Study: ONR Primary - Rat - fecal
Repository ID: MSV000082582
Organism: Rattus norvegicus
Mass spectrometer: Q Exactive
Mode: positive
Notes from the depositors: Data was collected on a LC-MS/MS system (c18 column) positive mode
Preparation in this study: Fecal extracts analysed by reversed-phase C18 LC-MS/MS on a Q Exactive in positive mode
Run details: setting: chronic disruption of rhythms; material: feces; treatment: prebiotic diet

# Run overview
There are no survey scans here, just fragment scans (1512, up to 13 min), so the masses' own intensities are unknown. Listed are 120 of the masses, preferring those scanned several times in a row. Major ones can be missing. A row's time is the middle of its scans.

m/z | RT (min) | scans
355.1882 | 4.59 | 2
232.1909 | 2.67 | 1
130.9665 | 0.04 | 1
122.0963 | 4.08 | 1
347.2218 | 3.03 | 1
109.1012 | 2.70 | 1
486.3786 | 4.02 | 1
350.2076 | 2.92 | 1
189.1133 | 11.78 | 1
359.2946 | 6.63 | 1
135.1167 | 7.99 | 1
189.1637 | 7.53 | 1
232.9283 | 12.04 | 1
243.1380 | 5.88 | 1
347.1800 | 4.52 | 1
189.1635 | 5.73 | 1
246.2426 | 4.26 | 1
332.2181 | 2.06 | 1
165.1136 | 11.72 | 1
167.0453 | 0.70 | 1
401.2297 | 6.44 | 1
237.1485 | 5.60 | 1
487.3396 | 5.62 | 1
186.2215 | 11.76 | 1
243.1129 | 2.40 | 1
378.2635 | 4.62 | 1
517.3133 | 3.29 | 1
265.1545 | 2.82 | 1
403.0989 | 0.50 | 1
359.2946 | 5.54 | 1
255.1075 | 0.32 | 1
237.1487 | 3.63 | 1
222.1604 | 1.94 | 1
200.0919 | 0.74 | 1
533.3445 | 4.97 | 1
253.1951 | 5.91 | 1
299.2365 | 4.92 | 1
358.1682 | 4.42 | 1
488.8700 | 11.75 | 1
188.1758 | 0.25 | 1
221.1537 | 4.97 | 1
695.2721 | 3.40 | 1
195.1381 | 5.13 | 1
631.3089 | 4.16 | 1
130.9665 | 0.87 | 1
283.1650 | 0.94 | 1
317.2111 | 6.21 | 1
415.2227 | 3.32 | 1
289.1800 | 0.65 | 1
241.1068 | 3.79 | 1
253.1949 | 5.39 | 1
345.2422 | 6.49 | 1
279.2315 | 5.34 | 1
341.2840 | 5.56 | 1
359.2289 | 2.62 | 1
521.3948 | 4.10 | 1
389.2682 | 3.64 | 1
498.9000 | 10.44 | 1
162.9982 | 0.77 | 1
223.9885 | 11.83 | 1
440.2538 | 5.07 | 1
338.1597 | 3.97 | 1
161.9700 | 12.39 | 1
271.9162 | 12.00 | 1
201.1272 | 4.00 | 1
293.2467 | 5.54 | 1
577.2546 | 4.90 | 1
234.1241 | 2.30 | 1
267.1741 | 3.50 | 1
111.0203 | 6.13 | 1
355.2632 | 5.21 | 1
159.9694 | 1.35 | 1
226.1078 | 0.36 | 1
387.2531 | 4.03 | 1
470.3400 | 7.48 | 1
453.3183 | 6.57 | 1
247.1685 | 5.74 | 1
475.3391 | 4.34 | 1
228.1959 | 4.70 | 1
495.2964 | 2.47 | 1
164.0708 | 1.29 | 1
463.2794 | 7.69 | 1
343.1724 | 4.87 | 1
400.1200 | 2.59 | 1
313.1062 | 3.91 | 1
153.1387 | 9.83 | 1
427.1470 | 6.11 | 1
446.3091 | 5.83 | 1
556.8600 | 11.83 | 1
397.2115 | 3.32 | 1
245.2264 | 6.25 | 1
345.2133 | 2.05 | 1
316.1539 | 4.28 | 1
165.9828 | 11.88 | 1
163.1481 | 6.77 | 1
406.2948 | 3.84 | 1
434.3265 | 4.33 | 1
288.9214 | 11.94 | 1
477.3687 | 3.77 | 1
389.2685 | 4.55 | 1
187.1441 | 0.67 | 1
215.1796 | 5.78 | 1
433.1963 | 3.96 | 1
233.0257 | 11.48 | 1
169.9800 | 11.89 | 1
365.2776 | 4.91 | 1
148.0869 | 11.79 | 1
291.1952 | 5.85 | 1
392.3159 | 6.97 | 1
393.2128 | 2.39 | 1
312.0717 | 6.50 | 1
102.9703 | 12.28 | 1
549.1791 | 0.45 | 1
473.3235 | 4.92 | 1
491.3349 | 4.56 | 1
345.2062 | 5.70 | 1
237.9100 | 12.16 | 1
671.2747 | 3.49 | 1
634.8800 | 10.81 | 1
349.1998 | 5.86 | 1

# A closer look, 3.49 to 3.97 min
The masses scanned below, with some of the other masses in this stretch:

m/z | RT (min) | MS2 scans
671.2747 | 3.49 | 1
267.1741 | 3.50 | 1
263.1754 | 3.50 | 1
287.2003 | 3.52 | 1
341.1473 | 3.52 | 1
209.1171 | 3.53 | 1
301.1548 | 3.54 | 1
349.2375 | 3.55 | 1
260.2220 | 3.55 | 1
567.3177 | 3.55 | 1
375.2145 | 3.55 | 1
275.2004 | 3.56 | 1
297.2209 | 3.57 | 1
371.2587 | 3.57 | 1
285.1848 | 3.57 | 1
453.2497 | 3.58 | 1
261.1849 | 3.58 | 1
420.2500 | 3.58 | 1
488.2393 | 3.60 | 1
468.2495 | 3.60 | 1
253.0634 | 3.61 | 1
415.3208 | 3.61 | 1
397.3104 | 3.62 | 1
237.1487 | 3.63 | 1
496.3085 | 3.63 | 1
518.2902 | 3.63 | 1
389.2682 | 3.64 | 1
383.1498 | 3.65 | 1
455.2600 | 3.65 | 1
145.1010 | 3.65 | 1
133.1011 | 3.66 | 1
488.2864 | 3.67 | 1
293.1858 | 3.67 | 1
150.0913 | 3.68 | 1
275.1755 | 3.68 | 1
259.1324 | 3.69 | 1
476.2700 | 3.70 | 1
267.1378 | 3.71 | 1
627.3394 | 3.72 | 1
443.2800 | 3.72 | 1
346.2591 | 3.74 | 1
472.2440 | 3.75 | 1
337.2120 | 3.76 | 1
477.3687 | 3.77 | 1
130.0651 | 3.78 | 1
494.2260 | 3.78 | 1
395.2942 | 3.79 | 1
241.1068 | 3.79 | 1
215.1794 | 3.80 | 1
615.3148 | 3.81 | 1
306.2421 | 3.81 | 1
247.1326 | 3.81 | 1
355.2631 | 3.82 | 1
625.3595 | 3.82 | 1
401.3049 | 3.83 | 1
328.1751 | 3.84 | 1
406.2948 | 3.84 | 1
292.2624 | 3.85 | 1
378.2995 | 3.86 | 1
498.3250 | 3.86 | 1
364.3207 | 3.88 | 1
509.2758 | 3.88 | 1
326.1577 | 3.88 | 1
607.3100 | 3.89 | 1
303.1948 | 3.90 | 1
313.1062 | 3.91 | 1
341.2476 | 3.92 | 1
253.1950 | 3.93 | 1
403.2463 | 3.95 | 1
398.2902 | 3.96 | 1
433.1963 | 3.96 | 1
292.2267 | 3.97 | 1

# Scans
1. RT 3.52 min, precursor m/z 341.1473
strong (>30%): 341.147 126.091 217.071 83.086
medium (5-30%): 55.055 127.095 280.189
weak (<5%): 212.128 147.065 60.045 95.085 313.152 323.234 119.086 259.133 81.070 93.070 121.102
Tentative composition C17H22N2NaO4+. A better scan would help confirm this.
Peak formulas, by exact mass: 55.055 = C4H7+; 83.086 = C6H11+; 126.091 = C7H12NO+; 212.128 = C11H18NO3+; 217.071 = C10H12NNaO3+•; 341.147 = C17H22N2NaO4+ precursor

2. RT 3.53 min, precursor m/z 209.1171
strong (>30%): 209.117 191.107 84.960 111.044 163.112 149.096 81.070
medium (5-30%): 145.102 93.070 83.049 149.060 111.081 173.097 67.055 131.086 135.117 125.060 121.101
Ion formula C12H17O3+; adduct and structure open.
Peak formulas, by exact mass: 67.055 = C5H7+; 81.070 = C6H9+; 83.049 = C5H7O+; 93.070 = C7H9+; 111.044 = C6H7O2+; 111.081 = C7H11O+; 121.101 = C9H13+; 125.060 = C7H9O2+; 131.086 = C10H11+; 135.117 = C10H15+; 145.102 = C11H13+; 149.060 = C9H9O2+; 149.096 = C10H13O+; 163.112 = C11H15O+; 173.097 = C12H13O+; 191.107 = C12H15O2+; 209.117 = C12H17O3+ precursor

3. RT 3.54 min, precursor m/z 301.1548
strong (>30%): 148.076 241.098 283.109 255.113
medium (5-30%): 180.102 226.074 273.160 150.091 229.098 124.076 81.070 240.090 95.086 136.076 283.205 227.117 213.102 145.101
Tentative composition C17H21N2O3+.
Peak formulas, by exact mass: 81.070 = C6H9+; 95.086 = C7H11+; 124.076 = C7H10NO+; 136.076 = C8H10NO+; 145.101 = C11H13+; 148.076 = C9H10NO+; 150.091 = C9H12NO+; 180.102 = C10H14NO2+; 213.102 = C13H13N2O+; 226.074 = C13H10N2O2+•; 227.117 = C14H15N2O+; 229.098 = C13H13N2O2+; 240.090 = C14H12N2O2+•; 241.098 = C14H13N2O2+; 255.113 = C15H15N2O2+; 273.160 = C16H21N2O2+

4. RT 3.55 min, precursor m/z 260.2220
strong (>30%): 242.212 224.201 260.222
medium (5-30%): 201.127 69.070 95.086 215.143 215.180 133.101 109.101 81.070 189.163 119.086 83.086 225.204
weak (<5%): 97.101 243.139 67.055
C14H30NO3+; most likely C14H29NO3 as [M+H]+. No structure assigned. Class: Fatty Acyls.
Peak formulas, by exact mass: 69.070 = C5H9+; 81.070 = C6H9+; 83.086 = C6H11+; 95.086 = C7H11+; 97.101 = C7H13+; 109.101 = C8H13+; 119.086 = C9H11+; 133.101 = C10H13+; 189.163 = C14H21+; 224.201 = C14H26NO+; 242.212 = C14H28NO2+; 260.222 = C14H30NO3+ precursor

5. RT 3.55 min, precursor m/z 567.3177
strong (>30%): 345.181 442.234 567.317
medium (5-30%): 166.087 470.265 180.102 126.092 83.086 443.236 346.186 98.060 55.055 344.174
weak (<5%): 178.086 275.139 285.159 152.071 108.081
Tentative formulas, best first: C31H43N4O6+ 0.11. Low-mass fragments fit 126.092 C7H12NO+, 98.060 C5H8NO+, 83.086 C6H11+, 55.055 C4H7+.

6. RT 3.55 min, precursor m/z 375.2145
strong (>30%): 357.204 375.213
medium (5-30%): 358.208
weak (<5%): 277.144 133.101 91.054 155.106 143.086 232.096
[M+Na]+ of C20H32O5; a weak lead is Prostaglandin E2, CCCCCC(O)C=CC1C(O)CC(=O)C1CC=CCCCC(=O)O or something close to it.
Peak formulas, by exact mass: 357.204 = C20H30NaO4+; 375.213 = C20H32NaO5+ precursor
Chance of each structure for C20H32O5 [M+Na]+: Prostaglandin E2, CCCCCC(O)C=CC1C(O)CC(=O)C1CC=CCCCC(=O)O (34%); PGI2, CCCCCC(O)C=CC1C(O)CC2OC(=CCCCC(=O)O)CC21 (27%); Prostaglandin H2, CCCCCC(O)C=CC1C2CC(OO2)C1CC=CCCCC(=O)O (8%); none of these (31%)

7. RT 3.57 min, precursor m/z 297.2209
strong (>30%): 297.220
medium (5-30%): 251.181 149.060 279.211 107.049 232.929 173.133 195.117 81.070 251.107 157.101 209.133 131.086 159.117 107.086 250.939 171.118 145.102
Tentative composition C21H29O+.
Peak formulas, by exact mass: 81.070 = C6H9+; 107.049 = C7H7O+; 107.086 = C8H11+; 131.086 = C10H11+; 145.102 = C11H13+; 157.101 = C12H13+; 159.117 = C12H15+; 171.118 = C13H15+; 173.133 = C13H17+; 195.117 = C15H15+; 209.133 = C16H17+; 251.181 = C19H23+; 279.211 = C21H27+; 297.220 = C21H29O+ precursor
Chance of each structure for C21H28O [M+H]+: CC(=O)C1CCC2C3C=CC4=CC=CCC4(C)C3CCC12C (8%); C=C1CC2(CC)C(=C)CCC2C2CCC3=CC(=O)CCC3C12 (8%); CC(=O)C1=CCC2C3=CC=C4CCCCC4(C)C3CCC12C (7%); none of these (77%)

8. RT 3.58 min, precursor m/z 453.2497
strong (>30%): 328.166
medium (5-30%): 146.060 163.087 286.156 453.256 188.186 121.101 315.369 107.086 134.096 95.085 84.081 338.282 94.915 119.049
Ion formula C25H33N4O4+; adduct and structure open.
Peak formulas, by exact mass: 84.081 = C5H10N+; 95.085 = C7H11+; 107.086 = C8H11+; 119.049 = C8H7O+; 121.101 = C9H13+; 134.096 = C9H12N+; 146.060 = C9H8NO+; 163.087 = C9H11N2O+; 286.156 = C16H20N3O2+; 328.166 = C18H22N3O3+; 453.256 = C25H33N4O4+ precursor

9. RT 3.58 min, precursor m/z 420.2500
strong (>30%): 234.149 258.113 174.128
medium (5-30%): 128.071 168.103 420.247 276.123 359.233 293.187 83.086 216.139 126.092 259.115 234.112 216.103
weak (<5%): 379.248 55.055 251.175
Tentative composition C22H34N3O5+.
Peak formulas, by exact mass: 55.055 = C4H7+; 83.086 = C6H11+; 126.092 = C7H12NO+; 128.071 = C6H10NO2+; 168.103 = C9H14NO2+; 174.128 = C12H16N+; 216.103 = C13H14NO2+; 216.139 = C14H18NO+; 234.112 = C13H16NO3+; 234.149 = C14H20NO2+; 251.175 = C14H23N2O2+; 258.113 = C15H16NO3+; 276.123 = C15H18NO4+; 293.187 = C16H25N2O3+; 359.233 = C21H31N2O3+; 420.247 = C22H34N3O5+ precursor

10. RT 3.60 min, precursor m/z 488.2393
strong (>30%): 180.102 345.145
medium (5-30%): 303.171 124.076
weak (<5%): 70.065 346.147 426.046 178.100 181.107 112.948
Tentative formulas, best first: C25H34N3O7+ 0.45.

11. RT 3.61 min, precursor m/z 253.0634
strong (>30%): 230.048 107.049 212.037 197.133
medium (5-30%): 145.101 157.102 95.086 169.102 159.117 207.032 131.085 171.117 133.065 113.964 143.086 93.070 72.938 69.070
Low-mass fragments fit 169.102 C13H13+, 157.102 C12H13+, 145.101 C11H13+, 143.086 C11H11+, 131.085 C10H11+, 107.049 C7H7O+, 95.086 C7H11+, 93.070 C7H9+, 69.070 C5H9+.

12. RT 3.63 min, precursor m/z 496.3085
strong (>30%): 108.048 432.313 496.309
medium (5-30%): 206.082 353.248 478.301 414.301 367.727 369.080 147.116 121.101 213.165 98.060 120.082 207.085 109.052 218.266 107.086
C27H46NO5S+; most likely C27H45NO5S as [M+H]+. No structure assigned. Class: Steroids and steroid derivatives.
Peak formulas, by exact mass: 98.060 = C5H8NO+; 107.086 = C8H11+; 108.048 = C3H10NOS+; 120.082 = C8H10N+; 121.101 = C9H13+; 147.116 = C11H15+; 206.082 = C11H12NO3+; 213.165 = C16H21+; 353.248 = C24H33O2+; 414.301 = C26H40NO3+; 478.301 = C27H44NO4S+; 496.309 = C27H46NO5S+ precursor
Chance of each structure for C27H45NO5S [M+H]+: CC(CCC(=O)NCCS(C)=O)C1CCC2C3C(O)CC4CC(O)CCC4(C)C3CC(=O)C12C (in silico) (18%); none of these (82%)

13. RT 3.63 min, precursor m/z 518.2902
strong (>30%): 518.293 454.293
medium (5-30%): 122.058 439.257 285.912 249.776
Comes out with scan 12, and together they fit one molecule, C27H45NO5S, as [M+H]+ there and [M+Na]+ here. The ion is then C27H45NNaO5S+.
Peak formulas, by exact mass: 122.058 = C5H9NNaO+; 454.293 = C26H41NNaO4+; 518.293 = C27H45NNaO5S+ precursor

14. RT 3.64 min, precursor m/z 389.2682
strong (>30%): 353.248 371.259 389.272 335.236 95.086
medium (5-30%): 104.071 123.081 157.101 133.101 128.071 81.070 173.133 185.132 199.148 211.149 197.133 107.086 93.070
C24H37O4+; most likely C24H40O6 as [M+H-2H2O]+. No structure assigned. Class: Steroids and steroid derivatives.
Peak formulas, by exact mass: 81.070 = C6H9+; 93.070 = C7H9+; 95.086 = C7H11+; 107.086 = C8H11+; 123.081 = C8H11O+; 133.101 = C10H13+; 157.101 = C12H13+; 173.133 = C13H17+; 185.132 = C14H17+; 197.133 = C15H17+; 199.148 = C15H19+; 211.149 = C16H19+; 335.236 = C24H31O+; 353.248 = C24H33O2+; 371.259 = C24H35O3+; 389.272 = C24H37O4+ precursor
Chance of each structure: 3beta,7alpha,12alpha-Trihydroxychol-5-en-24-oic Acid, CC(CCC(=O)O)C1CCC2C3C(O)C=C4CC(O)CCC4(C)C3CC(O)C12C as [M+H-H2O]+ (11%); CC(CCC(=O)O)C1CCC2C3C(O)C(O)C4CC(O)CCC4(C)C3CC(O)C12C as [M+H-2H2O]+ (5%); CC(CCC(=O)O)C1CCC2C3C(=O)C(O)C4CC(O)CCC4(C)C3CCC12C as [M+H-H2O]+ (4%); none of these (80%)

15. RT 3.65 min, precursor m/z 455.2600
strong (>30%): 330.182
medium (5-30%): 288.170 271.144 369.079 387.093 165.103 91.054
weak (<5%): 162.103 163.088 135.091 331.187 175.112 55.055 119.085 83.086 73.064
Low-mass fragments fit 165.103 C9H13N2O+, 91.054 C7H7+.

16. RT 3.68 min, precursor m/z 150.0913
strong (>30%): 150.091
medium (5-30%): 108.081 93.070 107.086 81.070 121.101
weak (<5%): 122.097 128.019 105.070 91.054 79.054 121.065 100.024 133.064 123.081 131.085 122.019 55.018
Ion formula C9H12NO+; adduct and structure open.
Peak formulas, by exact mass: 55.018 = C3H3O+; 79.054 = C6H7+; 81.070 = C6H9+; 91.054 = C7H7+; 93.070 = C7H9+; 105.070 = C8H9+; 107.086 = C8H11+; 108.081 = C7H10N+; 121.065 = C8H9O+; 122.097 = C8H12N+; 123.081 = C8H11O+; 150.091 = C9H12NO+ precursor

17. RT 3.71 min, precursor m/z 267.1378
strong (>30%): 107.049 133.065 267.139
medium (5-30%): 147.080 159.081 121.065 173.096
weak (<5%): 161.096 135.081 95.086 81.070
Ion formula C18H19O2+; adduct and structure open.
Peak formulas, by exact mass: 107.049 = C7H7O+; 121.065 = C8H9O+; 133.065 = C9H9O+; 147.080 = C10H11O+; 159.081 = C11H11O+; 173.096 = C12H13O+; 267.139 = C18H19O2+ precursor

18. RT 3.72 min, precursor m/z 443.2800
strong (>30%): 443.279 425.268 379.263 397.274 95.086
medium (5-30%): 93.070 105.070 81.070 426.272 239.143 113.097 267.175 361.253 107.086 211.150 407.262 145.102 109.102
Ion formula C27H39O5+; adduct and structure open.
Peak formulas, by exact mass: 81.070 = C6H9+; 93.070 = C7H9+; 95.086 = C7H11+; 105.070 = C8H9+; 107.086 = C8H11+; 109.102 = C8H13+; 113.097 = C7H13O+; 145.102 = C11H13+; 239.143 = C17H19O+; 267.175 = C19H23O+; 361.253 = C26H33O+; 379.263 = C26H35O2+; 397.274 = C26H37O3+; 425.268 = C27H37O4+; 443.279 = C27H39O5+ precursor

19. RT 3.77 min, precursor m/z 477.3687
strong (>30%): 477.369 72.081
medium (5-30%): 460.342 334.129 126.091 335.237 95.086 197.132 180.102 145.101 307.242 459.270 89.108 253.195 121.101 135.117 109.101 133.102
Tentative composition C28H49N2O4+.
Peak formulas, by exact mass: 72.081 = C4H10N+; 89.108 = C4H13N2+; 95.086 = C7H11+; 109.101 = C8H13+; 121.101 = C9H13+; 126.091 = C7H12NO+; 133.102 = C10H13+; 135.117 = C10H15+; 145.101 = C11H13+; 180.102 = C10H14NO2+; 197.132 = C15H17+; 253.195 = C19H25+; 460.342 = C28H46NO4+; 477.369 = C28H49N2O4+ precursor

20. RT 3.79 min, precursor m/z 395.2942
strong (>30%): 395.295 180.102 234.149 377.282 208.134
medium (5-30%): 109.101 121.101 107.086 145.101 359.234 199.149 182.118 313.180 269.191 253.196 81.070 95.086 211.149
Tentative composition C27H39O2+.

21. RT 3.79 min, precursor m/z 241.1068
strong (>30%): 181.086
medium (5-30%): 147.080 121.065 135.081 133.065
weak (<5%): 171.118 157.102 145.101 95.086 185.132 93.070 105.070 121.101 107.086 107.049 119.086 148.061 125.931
C12H17O5+; most likely C12H16O5 as [M+H]+. No structure assigned.
Peak formulas, by exact mass: 95.086 = C7H11+; 121.065 = C8H9O+; 133.065 = C9H9O+; 135.081 = C9H11O+; 145.101 = C11H13+; 147.080 = C10H11O+; 181.086 = C10H13O3+

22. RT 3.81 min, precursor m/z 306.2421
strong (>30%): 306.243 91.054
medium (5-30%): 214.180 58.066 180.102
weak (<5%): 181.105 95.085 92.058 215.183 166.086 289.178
Ion formula C19H32NO2+; adduct and structure open.
Peak formulas, by exact mass: 58.066 = C3H8N+; 91.054 = C7H7+; 180.102 = C10H14NO2+; 214.180 = C12H24NO2+; 306.243 = C19H32NO2+ precursor

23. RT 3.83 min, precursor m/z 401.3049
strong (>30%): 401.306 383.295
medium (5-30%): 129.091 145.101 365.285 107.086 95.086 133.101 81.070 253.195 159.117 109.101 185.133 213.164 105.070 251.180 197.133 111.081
Level 3: related to the [M+H]+ ion of Alfaxalone, CC(=O)C1CCC2C3CCC4CC(O)CCC4(C)C3C(=O)CC12C, with +C5H8 (+68.0626 Da). Ion C26H41O3+, neutral C26H40O3. The formula is firmer than the structure.
Peak formulas, by exact mass: 81.070 = C6H9+; 95.086 = C7H11+; 105.070 = C8H9+; 107.086 = C8H11+; 109.101 = C8H13+; 133.101 = C10H13+; 145.101 = C11H13+; 159.117 = C12H15+; 185.133 = C14H17+; 197.133 = C15H17+; 213.164 = C16H21+; 253.195 = C19H25+; 365.285 = C26H37O+; 383.295 = C26H39O2+; 401.306 = C26H41O3+ precursor

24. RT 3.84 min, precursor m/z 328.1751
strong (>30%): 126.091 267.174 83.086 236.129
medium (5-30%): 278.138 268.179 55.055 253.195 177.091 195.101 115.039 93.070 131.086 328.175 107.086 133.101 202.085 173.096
Tentative composition C16H26NO6+.
Peak formulas, by exact mass: 55.055 = C4H7+; 83.086 = C6H11+; 93.070 = C7H9+; 107.086 = C8H11+; 115.039 = C5H7O3+; 126.091 = C7H12NO+; 131.086 = C10H11+; 133.101 = C10H13+; 173.096 = C12H13O+; 177.091 = C11H13O2+; 236.129 = C13H18NO3+; 278.138 = C15H20NO4+; 328.175 = C16H26NO6+ precursor

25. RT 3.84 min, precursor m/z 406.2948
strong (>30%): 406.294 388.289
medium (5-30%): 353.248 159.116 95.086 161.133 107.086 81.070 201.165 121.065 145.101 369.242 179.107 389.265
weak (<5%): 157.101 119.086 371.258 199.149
Tentative composition C24H40NO4+.
Peak formulas, by exact mass: 81.070 = C6H9+; 95.086 = C7H11+; 107.086 = C8H11+; 119.086 = C9H11+; 121.065 = C8H9O+; 145.101 = C11H13+; 157.101 = C12H13+; 159.116 = C12H15+; 161.133 = C12H17+; 179.107 = C11H15O2+; 199.149 = C15H19+; 201.165 = C15H21+; 353.248 = C24H33O2+; 371.258 = C24H35O3+; 406.294 = C24H40NO4+ precursor

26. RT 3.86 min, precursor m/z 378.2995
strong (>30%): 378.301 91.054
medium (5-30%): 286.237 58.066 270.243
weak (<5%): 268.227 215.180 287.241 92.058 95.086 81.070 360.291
Ion formula C23H40NO3+; adduct and structure open.
Peak formulas, by exact mass: 58.066 = C3H8N+; 91.054 = C7H7+; 215.180 = C16H23+; 268.227 = C16H30NO2+; 270.243 = C16H32NO2+; 286.237 = C16H32NO3+; 378.301 = C23H40NO3+ precursor

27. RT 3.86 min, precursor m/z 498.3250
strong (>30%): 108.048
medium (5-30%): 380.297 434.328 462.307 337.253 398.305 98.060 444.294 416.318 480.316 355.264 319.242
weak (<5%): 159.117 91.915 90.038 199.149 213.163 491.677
C27H48NO5S+; most likely C27H47NO5S as [M+H]+. No structure assigned. Class: Steroids and steroid derivatives.
Peak formulas, by exact mass: 90.038 = C3H8NS+; 98.060 = C5H8NO+; 108.048 = C3H10NOS+; 159.117 = C12H15+; 319.242 = C24H31+; 337.253 = C24H33O+; 355.264 = C24H35O2+; 380.297 = C26H38NO+; 398.305 = C26H40NO2+; 416.318 = C26H42NO3+; 434.328 = C26H44NO4+; 444.294 = C27H42NO2S+; 480.316 = C27H46NO4S+
Chance of each structure for C27H47NO5S [M+H]+: CC(CCC(=O)NCCS(C)=O)C1CCC2C3C(O)CC4CC(O)CCC4(C)C3CC(O)C12C (19%); CC(CCC(=O)NCCS(C)=O)C1CCC2C3C(O)C(O)C4CC(O)CCC4(C)C3CCC12C (in silico) (11%); none of these (70%)

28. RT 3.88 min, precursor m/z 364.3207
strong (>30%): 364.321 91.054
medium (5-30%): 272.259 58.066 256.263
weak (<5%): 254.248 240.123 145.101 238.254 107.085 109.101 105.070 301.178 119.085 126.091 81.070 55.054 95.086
Ion formula C23H42NO2+; adduct and structure open. Class: Benzene and substituted derivatives.
Peak formulas, by exact mass: 58.066 = C3H8N+; 91.054 = C7H7+; 145.101 = C11H13+; 254.248 = C16H32NO+; 256.263 = C16H34NO+; 272.259 = C16H34NO2+; 364.321 = C23H42NO2+ precursor

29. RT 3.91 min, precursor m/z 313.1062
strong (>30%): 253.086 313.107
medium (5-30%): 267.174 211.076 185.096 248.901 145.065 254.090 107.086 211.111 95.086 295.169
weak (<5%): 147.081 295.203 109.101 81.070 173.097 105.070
Tentative formulas, best first: C18H17O5+ 0.40. Neutral losses: C2H4O2 to 253.086. Low-mass fragments fit 107.086 C8H11+, 95.086 C7H11+.

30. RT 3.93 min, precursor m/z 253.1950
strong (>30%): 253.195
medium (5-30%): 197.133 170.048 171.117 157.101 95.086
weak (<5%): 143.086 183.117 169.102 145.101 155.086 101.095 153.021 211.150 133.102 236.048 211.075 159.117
Tentative composition C19H25+.
Peak formulas, by exact mass: 95.086 = C7H11+; 133.102 = C10H13+; 143.086 = C11H11+; 145.101 = C11H13+; 155.086 = C12H11+; 157.101 = C12H13+; 159.117 = C12H15+; 169.102 = C13H13+; 171.117 = C13H15+; 183.117 = C14H15+; 197.133 = C15H17+; 253.195 = C19H25+ precursor

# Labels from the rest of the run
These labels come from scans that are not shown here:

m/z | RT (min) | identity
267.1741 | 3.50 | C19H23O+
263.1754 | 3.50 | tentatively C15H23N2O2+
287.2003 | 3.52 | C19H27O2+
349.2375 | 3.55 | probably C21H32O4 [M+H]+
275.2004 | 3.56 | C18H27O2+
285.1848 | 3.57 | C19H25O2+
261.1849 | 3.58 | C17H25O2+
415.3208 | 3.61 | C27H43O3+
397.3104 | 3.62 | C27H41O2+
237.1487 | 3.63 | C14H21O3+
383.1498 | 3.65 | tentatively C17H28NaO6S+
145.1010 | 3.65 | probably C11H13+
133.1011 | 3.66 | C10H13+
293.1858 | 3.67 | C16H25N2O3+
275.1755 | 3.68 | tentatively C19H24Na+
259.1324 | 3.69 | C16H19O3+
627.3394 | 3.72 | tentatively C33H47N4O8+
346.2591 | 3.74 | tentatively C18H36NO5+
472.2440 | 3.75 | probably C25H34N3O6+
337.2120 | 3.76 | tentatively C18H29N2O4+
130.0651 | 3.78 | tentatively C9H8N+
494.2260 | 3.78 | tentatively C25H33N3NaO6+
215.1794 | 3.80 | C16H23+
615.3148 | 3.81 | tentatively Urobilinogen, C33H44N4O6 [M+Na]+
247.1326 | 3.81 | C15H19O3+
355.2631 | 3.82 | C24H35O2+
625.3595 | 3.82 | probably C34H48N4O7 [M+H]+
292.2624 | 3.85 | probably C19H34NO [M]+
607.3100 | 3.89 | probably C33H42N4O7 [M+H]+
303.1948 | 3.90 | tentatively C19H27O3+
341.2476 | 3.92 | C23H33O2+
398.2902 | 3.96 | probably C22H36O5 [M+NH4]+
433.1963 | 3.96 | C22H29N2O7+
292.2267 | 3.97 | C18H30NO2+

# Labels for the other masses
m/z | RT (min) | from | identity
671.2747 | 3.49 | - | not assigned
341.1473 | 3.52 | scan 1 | tentatively C17H22N2NaO4+
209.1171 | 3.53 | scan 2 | C12H17O3+
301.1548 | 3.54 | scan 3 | tentatively C17H21N2O3+
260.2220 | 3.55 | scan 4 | probably C14H29NO3 [M+H]+
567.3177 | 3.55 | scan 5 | not assigned
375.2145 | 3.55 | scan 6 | tentatively Prostaglandin E2 or an isomer, C20H32O5 [M+Na]+
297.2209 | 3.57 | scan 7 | tentatively C21H29O+
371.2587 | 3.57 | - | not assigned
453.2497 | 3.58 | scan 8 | C25H33N4O4+
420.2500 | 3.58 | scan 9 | tentatively C22H34N3O5+
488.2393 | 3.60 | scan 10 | not assigned
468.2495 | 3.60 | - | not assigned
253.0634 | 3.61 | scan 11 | not assigned
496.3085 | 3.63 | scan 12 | probably C27H45NO5S [M+H]+
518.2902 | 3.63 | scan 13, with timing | probably [M+Na]+ of the molecule that gives 496.3085 (C27H45NO5S)
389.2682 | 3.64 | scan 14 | probably C24H40O6 [M+H-2H2O]+
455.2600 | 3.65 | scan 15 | not assigned
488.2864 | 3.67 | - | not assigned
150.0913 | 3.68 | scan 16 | C9H12NO+
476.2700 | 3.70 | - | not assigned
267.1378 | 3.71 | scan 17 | C18H19O2+
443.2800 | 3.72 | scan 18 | C27H39O5+
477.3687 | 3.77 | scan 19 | tentatively C28H49N2O4+
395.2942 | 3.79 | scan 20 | tentatively C27H39O2+
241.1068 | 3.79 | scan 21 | probably C12H16O5 [M+H]+
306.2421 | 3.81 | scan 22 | C19H32NO2+
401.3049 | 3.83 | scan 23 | probably C26H40O3 [M+H]+
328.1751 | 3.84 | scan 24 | tentatively C16H26NO6+
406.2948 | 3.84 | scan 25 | tentatively C24H40NO4+
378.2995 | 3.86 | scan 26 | C23H40NO3+
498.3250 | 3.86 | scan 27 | probably C27H47NO5S [M+H]+
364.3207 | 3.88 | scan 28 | C23H42NO2+
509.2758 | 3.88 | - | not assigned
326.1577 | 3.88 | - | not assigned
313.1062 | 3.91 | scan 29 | not assigned
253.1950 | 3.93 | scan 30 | tentatively C19H25+
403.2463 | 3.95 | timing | probably [M+Na]+ of the molecule that gives 398.2902 (C22H36O5)

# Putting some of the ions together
- At 3.63 min, 2 masses probably come from one molecule, C27H45NO5S: 496.3085 [M+H]+ and 518.2902 [M+Na]+.
- At 3.96 min, 2 masses probably come from one molecule, C22H36O5: 398.2902 [M+NH4]+ and 403.2463 [M+Na]+.